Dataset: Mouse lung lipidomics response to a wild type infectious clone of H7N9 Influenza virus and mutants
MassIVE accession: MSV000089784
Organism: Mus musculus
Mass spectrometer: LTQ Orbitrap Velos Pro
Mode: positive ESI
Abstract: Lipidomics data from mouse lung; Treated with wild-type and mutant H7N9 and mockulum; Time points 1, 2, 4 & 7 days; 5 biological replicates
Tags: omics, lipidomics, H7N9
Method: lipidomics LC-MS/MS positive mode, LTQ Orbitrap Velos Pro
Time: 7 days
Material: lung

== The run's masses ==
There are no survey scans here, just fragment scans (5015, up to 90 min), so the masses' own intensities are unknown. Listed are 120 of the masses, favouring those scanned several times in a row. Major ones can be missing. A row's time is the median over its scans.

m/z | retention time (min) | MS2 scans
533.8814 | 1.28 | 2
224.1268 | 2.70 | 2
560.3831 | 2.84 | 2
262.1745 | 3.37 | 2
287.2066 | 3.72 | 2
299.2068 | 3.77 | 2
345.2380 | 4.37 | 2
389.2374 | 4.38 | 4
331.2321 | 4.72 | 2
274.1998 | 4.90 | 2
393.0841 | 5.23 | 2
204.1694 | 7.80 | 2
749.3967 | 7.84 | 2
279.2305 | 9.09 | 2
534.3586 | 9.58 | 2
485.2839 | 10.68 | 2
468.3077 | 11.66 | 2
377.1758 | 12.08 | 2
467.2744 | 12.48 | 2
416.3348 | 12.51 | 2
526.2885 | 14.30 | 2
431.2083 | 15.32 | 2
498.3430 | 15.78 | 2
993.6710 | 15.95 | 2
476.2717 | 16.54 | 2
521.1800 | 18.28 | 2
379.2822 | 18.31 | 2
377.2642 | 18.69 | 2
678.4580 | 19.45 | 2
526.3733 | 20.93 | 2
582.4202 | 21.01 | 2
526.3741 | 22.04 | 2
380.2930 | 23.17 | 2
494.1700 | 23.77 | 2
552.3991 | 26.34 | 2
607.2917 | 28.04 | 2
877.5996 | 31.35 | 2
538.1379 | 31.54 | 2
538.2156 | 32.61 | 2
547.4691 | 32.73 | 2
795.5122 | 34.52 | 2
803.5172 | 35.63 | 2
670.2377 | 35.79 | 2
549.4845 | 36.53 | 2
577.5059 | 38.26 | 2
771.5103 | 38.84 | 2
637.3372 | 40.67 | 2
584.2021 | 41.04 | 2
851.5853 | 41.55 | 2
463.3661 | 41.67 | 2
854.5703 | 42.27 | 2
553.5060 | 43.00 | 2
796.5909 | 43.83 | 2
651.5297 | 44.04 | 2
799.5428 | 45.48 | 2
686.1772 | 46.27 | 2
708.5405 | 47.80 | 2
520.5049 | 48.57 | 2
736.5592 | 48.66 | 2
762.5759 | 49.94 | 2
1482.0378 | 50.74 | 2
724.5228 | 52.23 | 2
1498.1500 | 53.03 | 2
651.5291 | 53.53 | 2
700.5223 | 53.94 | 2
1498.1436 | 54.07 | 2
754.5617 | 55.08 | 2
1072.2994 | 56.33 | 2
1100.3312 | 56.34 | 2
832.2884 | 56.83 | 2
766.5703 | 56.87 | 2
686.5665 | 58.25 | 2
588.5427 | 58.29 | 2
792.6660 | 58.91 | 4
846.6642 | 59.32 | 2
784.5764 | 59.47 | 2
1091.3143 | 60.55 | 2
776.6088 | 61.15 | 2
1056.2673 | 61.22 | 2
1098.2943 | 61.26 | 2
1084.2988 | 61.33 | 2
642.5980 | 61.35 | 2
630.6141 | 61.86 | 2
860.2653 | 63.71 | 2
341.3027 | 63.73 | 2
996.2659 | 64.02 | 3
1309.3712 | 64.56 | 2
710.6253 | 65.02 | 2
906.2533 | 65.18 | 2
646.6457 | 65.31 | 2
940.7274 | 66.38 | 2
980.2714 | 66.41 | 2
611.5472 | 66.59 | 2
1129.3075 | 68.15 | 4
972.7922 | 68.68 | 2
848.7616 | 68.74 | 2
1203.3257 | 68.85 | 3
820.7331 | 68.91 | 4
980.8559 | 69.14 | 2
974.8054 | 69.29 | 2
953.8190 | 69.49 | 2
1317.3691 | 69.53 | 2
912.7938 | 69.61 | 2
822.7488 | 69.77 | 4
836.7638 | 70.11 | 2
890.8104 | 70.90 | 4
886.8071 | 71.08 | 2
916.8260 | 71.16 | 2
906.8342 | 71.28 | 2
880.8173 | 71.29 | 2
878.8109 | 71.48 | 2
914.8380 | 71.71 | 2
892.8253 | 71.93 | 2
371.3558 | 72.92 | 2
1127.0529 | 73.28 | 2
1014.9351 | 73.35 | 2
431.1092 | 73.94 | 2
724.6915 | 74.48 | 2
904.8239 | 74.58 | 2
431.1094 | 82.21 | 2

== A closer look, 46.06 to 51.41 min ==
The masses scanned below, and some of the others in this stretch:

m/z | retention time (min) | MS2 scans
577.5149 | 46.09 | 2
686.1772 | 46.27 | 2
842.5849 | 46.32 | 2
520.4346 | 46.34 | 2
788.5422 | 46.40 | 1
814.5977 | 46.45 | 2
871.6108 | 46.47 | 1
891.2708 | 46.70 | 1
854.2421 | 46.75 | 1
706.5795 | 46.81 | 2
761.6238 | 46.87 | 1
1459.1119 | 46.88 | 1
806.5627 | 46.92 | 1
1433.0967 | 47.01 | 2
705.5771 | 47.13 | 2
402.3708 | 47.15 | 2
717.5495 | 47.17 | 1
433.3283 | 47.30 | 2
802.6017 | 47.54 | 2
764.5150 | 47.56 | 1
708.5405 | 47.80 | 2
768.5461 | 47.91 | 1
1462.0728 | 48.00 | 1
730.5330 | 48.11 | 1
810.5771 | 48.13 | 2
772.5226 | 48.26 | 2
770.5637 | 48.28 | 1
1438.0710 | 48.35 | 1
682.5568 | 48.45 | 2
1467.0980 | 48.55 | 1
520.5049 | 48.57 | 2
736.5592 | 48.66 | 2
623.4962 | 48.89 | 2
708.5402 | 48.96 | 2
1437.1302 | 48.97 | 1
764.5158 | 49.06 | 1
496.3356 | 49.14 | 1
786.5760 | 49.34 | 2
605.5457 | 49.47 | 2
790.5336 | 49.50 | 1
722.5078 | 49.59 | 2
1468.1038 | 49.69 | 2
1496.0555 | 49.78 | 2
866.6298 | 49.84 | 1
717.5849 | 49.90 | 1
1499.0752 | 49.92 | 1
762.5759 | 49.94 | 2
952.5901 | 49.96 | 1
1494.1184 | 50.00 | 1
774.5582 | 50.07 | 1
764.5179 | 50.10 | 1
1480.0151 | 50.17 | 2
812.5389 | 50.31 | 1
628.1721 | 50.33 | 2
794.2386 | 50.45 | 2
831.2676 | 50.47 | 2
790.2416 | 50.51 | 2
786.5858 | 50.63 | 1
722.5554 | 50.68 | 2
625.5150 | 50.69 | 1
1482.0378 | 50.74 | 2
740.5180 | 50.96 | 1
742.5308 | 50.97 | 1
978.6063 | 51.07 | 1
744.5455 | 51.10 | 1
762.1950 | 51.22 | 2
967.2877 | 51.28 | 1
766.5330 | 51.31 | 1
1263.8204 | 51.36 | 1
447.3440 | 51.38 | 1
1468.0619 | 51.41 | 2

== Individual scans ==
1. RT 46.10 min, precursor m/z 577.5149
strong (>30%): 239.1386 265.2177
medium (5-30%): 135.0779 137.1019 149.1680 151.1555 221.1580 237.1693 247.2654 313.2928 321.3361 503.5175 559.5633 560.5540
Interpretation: Ion formula C37H69O4+; adduct and structure open. This scan alone may not settle the call.

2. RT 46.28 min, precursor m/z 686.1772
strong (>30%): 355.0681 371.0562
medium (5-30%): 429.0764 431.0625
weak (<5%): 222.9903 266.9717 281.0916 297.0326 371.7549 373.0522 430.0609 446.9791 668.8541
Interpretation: Likely siloxane background ion. This scan alone may not settle the call. Confidence 0.93.

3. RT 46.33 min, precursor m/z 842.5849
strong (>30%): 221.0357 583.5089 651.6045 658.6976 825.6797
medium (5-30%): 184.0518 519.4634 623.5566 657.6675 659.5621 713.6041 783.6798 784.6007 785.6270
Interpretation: Ion formula probably C46H85NO10P+.

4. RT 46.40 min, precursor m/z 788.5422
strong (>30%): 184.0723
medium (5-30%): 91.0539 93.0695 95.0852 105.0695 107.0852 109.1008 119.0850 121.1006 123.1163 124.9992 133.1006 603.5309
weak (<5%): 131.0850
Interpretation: Fragments with one fitting formula: 133.1006 C10H13+, 123.1163 C9H15+, 121.1006 C9H13+, 119.0850 C9H11+, 109.1008 C8H13+, 107.0852 C8H11+, 105.0695 C8H9+, 95.0852 C7H11+, 93.0695 C7H9+, 91.0539 C7H7+.

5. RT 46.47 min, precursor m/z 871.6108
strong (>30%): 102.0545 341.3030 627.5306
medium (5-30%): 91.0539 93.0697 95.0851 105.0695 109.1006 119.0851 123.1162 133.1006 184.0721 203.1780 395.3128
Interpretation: Fragments with one fitting formula: 133.1006 C10H13+, 123.1162 C9H15+, 119.0851 C9H11+, 109.1006 C8H13+, 105.0695 C8H9+, 102.0545 C4H8NO2+, 95.0851 C7H11+, 93.0697 C7H9+, 91.0539 C7H7+.

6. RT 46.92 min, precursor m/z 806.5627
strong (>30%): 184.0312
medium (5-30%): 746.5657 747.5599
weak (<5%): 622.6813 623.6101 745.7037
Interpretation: Tentatively the lipid PC 38:6 (C46H80NO8P, [M+H]+). Another ion of the same compound would help confirm this. Confidence 0.53.

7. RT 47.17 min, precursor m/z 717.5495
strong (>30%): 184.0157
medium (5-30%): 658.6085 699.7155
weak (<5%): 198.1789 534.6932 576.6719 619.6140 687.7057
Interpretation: Tentative formulas, best first: C39H78N2O7P+, score 0.13.

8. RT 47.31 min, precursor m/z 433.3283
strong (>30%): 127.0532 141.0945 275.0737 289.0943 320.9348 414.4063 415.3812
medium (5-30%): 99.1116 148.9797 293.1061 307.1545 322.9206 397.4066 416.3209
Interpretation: Ion formula probably C27H45O4+. Much of the strong signal is not assigned to this ion.

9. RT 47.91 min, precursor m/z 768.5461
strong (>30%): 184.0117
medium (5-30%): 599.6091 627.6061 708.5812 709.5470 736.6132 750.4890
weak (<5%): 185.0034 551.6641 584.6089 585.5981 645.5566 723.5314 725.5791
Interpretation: Tentatively the lipid PC 33:1 (C41H80NO8P, [M+Na]+). Confidence 0.59.
Peaks:
  709.5470: C40H79NaO6P+ (loss of CHNO2)
  599.6091: C40H80NaO+
  184.0117: C5H8NNaO3P+

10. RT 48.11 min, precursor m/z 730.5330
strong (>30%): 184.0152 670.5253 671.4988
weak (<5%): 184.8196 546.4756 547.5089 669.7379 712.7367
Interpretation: Ion formula probably C40H77NO8P+. Confidence 0.73.
Peaks:
  671.4988: C38H72O7P+ (loss of C2H5NO)
  184.0152: C7H7NO3P+

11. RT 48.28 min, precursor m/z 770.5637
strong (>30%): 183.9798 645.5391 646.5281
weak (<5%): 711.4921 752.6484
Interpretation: Ion formula probably C43H81NO8P+.

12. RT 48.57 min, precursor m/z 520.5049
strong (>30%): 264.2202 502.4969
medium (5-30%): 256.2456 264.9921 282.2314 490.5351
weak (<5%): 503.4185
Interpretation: Ion formula C34H66NO2+; adduct and structure open. This scan alone may not settle the call.

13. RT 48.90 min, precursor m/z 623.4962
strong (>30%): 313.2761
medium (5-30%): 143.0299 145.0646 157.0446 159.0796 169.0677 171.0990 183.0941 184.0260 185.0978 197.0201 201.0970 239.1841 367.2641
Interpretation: Ion formula C41H67O4+; adduct and structure open. This scan alone may not settle the call.

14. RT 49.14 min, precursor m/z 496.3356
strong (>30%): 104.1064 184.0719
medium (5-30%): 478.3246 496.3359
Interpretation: lysophosphatidylcholine; LPC 16:0; C24H50NO7P; [M+H]+.
Peaks:
  496.3359: C24H51NO7P+ precursor
  184.0719: C5H15NO4P+
  104.1064: C5H14NO+

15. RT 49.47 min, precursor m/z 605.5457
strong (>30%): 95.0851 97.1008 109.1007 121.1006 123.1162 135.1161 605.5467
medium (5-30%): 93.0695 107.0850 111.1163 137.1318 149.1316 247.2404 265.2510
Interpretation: Ion C39H73O4+, likely [M+H-H2O]+ of C39H74O5; structure open. Confidence 0.95. Class: Glycerolipids.
Peaks:
  605.5467: C39H73O4+ precursor
  265.2510: C18H33O+
  247.2404: C18H31+
  149.1316: C11H17+
  137.1318: C10H17+
  135.1161: C10H15+
  123.1162: C9H15+
  121.1006: C9H13+
  111.1163: C8H15+
  109.1007: C8H13+
  107.0850: C8H11+
  97.1008: C7H13+
  95.0851: C7H11+
  93.0695: C7H9+

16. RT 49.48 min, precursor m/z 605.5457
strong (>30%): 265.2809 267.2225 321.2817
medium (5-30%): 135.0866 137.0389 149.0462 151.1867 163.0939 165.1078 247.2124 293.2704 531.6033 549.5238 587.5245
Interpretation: Ion formula C39H73O4+; adduct and structure open. This scan alone may not settle the call.

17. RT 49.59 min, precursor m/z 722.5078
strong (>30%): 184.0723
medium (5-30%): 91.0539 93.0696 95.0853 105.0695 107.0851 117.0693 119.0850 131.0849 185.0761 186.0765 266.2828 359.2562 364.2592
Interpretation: Ion formula C41H73NO7P+; adduct and structure open. Confidence 0.99. Class: Glycerophospholipids.
Peaks:
  364.2592: C18H39NO4P+
  359.2562: C23H35O3+
  266.2828: C18H36N+
  184.0723: C5H15NO4P+
  131.0849: C10H11+
  119.0850: C9H11+
  117.0693: C9H9+
  107.0851: C8H11+
  105.0695: C8H9+
  95.0853: C7H11+
  93.0696: C7H9+
  91.0539: C7H7+

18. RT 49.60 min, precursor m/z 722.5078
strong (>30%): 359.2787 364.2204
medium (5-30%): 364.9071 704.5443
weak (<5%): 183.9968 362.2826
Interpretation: Ion formula C41H73NO7P+; adduct and structure open. This scan alone may not settle the call.

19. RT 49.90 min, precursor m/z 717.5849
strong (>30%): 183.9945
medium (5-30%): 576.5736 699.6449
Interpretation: Ion formula probably C40H82N2O6P+.

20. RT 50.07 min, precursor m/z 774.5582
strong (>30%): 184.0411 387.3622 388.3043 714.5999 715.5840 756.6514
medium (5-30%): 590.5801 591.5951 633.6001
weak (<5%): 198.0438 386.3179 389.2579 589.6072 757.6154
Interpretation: Tentatively the lipid PS 36:0 (C42H82NO10P, [M+H-H2O]+).

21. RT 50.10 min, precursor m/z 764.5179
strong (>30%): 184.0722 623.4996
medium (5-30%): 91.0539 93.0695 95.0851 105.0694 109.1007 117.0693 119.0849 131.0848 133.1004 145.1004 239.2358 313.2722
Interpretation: Ion formula C43H75NO8P+; adduct and structure open. Confidence 1.00. Class: Glycerophospholipids.
Peaks:
  623.4996: C41H67O4+
  313.2722: C19H37O3+
  239.2358: C16H31O+
  184.0722: C5H15NO4P+
  145.1004: C11H13+
  133.1004: C10H13+
  131.0848: C10H11+
  119.0849: C9H11+
  117.0693: C9H9+
  109.1007: C8H13+
  105.0694: C8H9+
  95.0851: C7H11+
  93.0695: C7H9+
  91.0539: C7H7+

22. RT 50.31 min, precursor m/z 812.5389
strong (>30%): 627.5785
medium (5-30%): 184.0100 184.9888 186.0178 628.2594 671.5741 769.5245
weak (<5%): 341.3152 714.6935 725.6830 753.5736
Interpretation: Ion formula C44H79NO10P+; adduct and structure open. This scan alone may not settle the call.

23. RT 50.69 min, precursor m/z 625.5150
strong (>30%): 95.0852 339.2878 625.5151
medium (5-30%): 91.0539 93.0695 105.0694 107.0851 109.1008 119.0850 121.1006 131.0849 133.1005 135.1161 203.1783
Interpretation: Ion C41H69O4+, likely [M+H-H2O]+ of C41H70O5; structure open. Confidence 0.98. Class: Glycerolipids.
Peaks:
  625.5151: C41H69O4+ precursor
  339.2878: C21H39O3+
  203.1783: C15H23+
  135.1161: C10H15+
  133.1005: C10H13+
  131.0849: C10H11+
  121.1006: C9H13+
  119.0850: C9H11+
  109.1008: C8H13+
  107.0851: C8H11+
  105.0694: C8H9+
  95.0852: C7H11+
  93.0695: C7H9+
  91.0539: C7H7+

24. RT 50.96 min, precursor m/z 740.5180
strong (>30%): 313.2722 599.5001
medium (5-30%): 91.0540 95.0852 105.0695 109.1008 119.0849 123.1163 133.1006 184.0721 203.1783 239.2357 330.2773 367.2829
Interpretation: Ion formula C41H75NO8P+; adduct and structure open. Confidence 1.00.
Peaks:
  599.5001: C39H67O4+
  367.2829: C22H39O4+
  330.2773: C22H36NO+
  313.2722: C19H37O3+
  239.2357: C16H31O+
  203.1783: C15H23+
  184.0721: C5H15NO4P+
  133.1006: C10H13+
  123.1163: C9H15+
  119.0849: C9H11+
  109.1008: C8H13+
  105.0695: C8H9+
  95.0852: C7H11+
  91.0540: C7H7+

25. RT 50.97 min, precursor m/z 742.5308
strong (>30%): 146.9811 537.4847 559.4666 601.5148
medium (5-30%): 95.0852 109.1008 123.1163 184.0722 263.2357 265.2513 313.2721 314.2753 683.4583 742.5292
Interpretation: Ion formula probably C41H77NO8P+. This scan alone may not settle the call. Confidence 0.67.
Peaks:
  742.5292: C41H77NO8P+ precursor
  683.4583: C38H68O8P+ (loss of C3H9N)
  601.5148: C39H69O4+
  537.4847: C34H65O4+
  313.2721: C19H37O3+
  265.2513: C18H33O+
  263.2357: C18H31O+
  184.0722: C5H15NO4P+
  123.1163: C9H15+
  109.1008: C8H13+
  95.0852: C7H11+

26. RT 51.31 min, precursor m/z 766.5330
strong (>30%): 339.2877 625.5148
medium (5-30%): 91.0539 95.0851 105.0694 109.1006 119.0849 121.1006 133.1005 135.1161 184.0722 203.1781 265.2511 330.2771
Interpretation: Ion formula C43H77NO8P+; adduct and structure open. Confidence 1.00. Class: Glycerophospholipids.
Peaks:
  339.2877: C21H39O3+
  330.2771: C22H36NO+
  265.2511: C18H33O+
  203.1781: C15H23+
  184.0722: C5H15NO4P+
  135.1161: C10H15+
  133.1005: C10H13+
  121.1006: C9H13+
  119.0849: C9H11+
  109.1006: C8H13+
  105.0694: C8H9+
  95.0851: C7H11+
  91.0539: C7H7+

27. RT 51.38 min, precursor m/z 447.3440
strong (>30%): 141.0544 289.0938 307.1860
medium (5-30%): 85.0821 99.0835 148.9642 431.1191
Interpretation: Ion C28H47O4+, likely [M+H]+ of C28H46O4; structure open. Much of the strong signal is not assigned to this ion.

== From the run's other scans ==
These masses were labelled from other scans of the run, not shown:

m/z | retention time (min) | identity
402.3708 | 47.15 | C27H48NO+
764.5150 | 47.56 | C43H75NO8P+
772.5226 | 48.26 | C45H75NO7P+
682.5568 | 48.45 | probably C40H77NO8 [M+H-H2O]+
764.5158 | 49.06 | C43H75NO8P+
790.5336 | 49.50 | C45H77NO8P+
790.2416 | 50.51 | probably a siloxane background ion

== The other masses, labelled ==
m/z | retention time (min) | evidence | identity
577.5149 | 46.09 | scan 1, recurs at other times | probably C37H69O4+ (perhaps background, or a peak's tail)
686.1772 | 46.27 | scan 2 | probably a siloxane background ion
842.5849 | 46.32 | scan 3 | tentatively C46H85NO10P+
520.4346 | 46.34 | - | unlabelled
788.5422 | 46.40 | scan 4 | unlabelled
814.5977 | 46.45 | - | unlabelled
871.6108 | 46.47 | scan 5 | unlabelled
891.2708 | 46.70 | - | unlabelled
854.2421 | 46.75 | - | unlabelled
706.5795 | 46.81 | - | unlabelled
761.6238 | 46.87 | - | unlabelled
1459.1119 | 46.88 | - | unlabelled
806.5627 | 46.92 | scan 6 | tentatively PC 38:6, C46H80NO8P [M+H]+
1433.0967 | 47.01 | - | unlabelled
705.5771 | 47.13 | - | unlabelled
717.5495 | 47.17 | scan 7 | unlabelled
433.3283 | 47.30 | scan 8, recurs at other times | tentatively C27H45O4+ (the spectrum may be mixed) (perhaps background, or a peak's tail)
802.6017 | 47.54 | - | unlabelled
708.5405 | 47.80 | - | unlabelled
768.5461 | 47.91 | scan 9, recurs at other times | tentatively PC 33:1, C41H80NO8P [M+Na]+ (perhaps background, or a peak's tail)
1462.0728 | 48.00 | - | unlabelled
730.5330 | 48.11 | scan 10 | tentatively C40H77NO8P+
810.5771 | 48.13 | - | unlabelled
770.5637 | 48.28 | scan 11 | tentatively C43H81NO8P+
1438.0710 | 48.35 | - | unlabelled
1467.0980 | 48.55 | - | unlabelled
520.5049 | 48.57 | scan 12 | probably C34H66NO2+
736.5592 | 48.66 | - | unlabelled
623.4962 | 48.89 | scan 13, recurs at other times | probably C41H67O4+ (perhaps background, or a peak's tail)
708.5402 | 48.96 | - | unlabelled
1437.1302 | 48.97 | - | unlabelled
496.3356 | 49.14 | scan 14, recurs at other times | LPC 16:0, C24H50NO7P [M+H]+ (perhaps background, or a peak's tail)
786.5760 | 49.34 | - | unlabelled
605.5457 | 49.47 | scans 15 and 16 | probably C39H74O5 [M+H-H2O]+
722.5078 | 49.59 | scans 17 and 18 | C41H73NO7P+
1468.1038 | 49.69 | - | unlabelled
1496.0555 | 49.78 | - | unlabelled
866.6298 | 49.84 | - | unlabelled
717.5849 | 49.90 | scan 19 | tentatively C40H82N2O6P+
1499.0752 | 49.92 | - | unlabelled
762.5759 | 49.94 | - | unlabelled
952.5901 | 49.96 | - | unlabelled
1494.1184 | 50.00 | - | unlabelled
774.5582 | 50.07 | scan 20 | tentatively PS 36:0, C42H82NO10P [M+H-H2O]+
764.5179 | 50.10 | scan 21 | C43H75NO8P+
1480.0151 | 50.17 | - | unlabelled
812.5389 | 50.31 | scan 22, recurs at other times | probably C44H79NO10P+ (perhaps background, or a peak's tail)
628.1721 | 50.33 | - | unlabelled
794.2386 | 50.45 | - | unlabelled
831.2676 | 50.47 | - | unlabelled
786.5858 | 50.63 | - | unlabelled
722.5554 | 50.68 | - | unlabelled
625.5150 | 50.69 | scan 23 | probably C41H70O5 [M+H-H2O]+
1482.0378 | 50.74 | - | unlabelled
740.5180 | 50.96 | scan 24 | C41H75NO8P+
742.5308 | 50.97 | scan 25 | tentatively C41H77NO8P+
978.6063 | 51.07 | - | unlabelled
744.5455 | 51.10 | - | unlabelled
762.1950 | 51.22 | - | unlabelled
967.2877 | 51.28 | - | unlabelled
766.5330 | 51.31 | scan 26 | C43H77NO8P+
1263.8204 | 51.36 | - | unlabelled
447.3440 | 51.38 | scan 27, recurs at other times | probably C28H46O4 [M+H]+ (the spectrum may be mixed) (perhaps background, or a peak's tail)
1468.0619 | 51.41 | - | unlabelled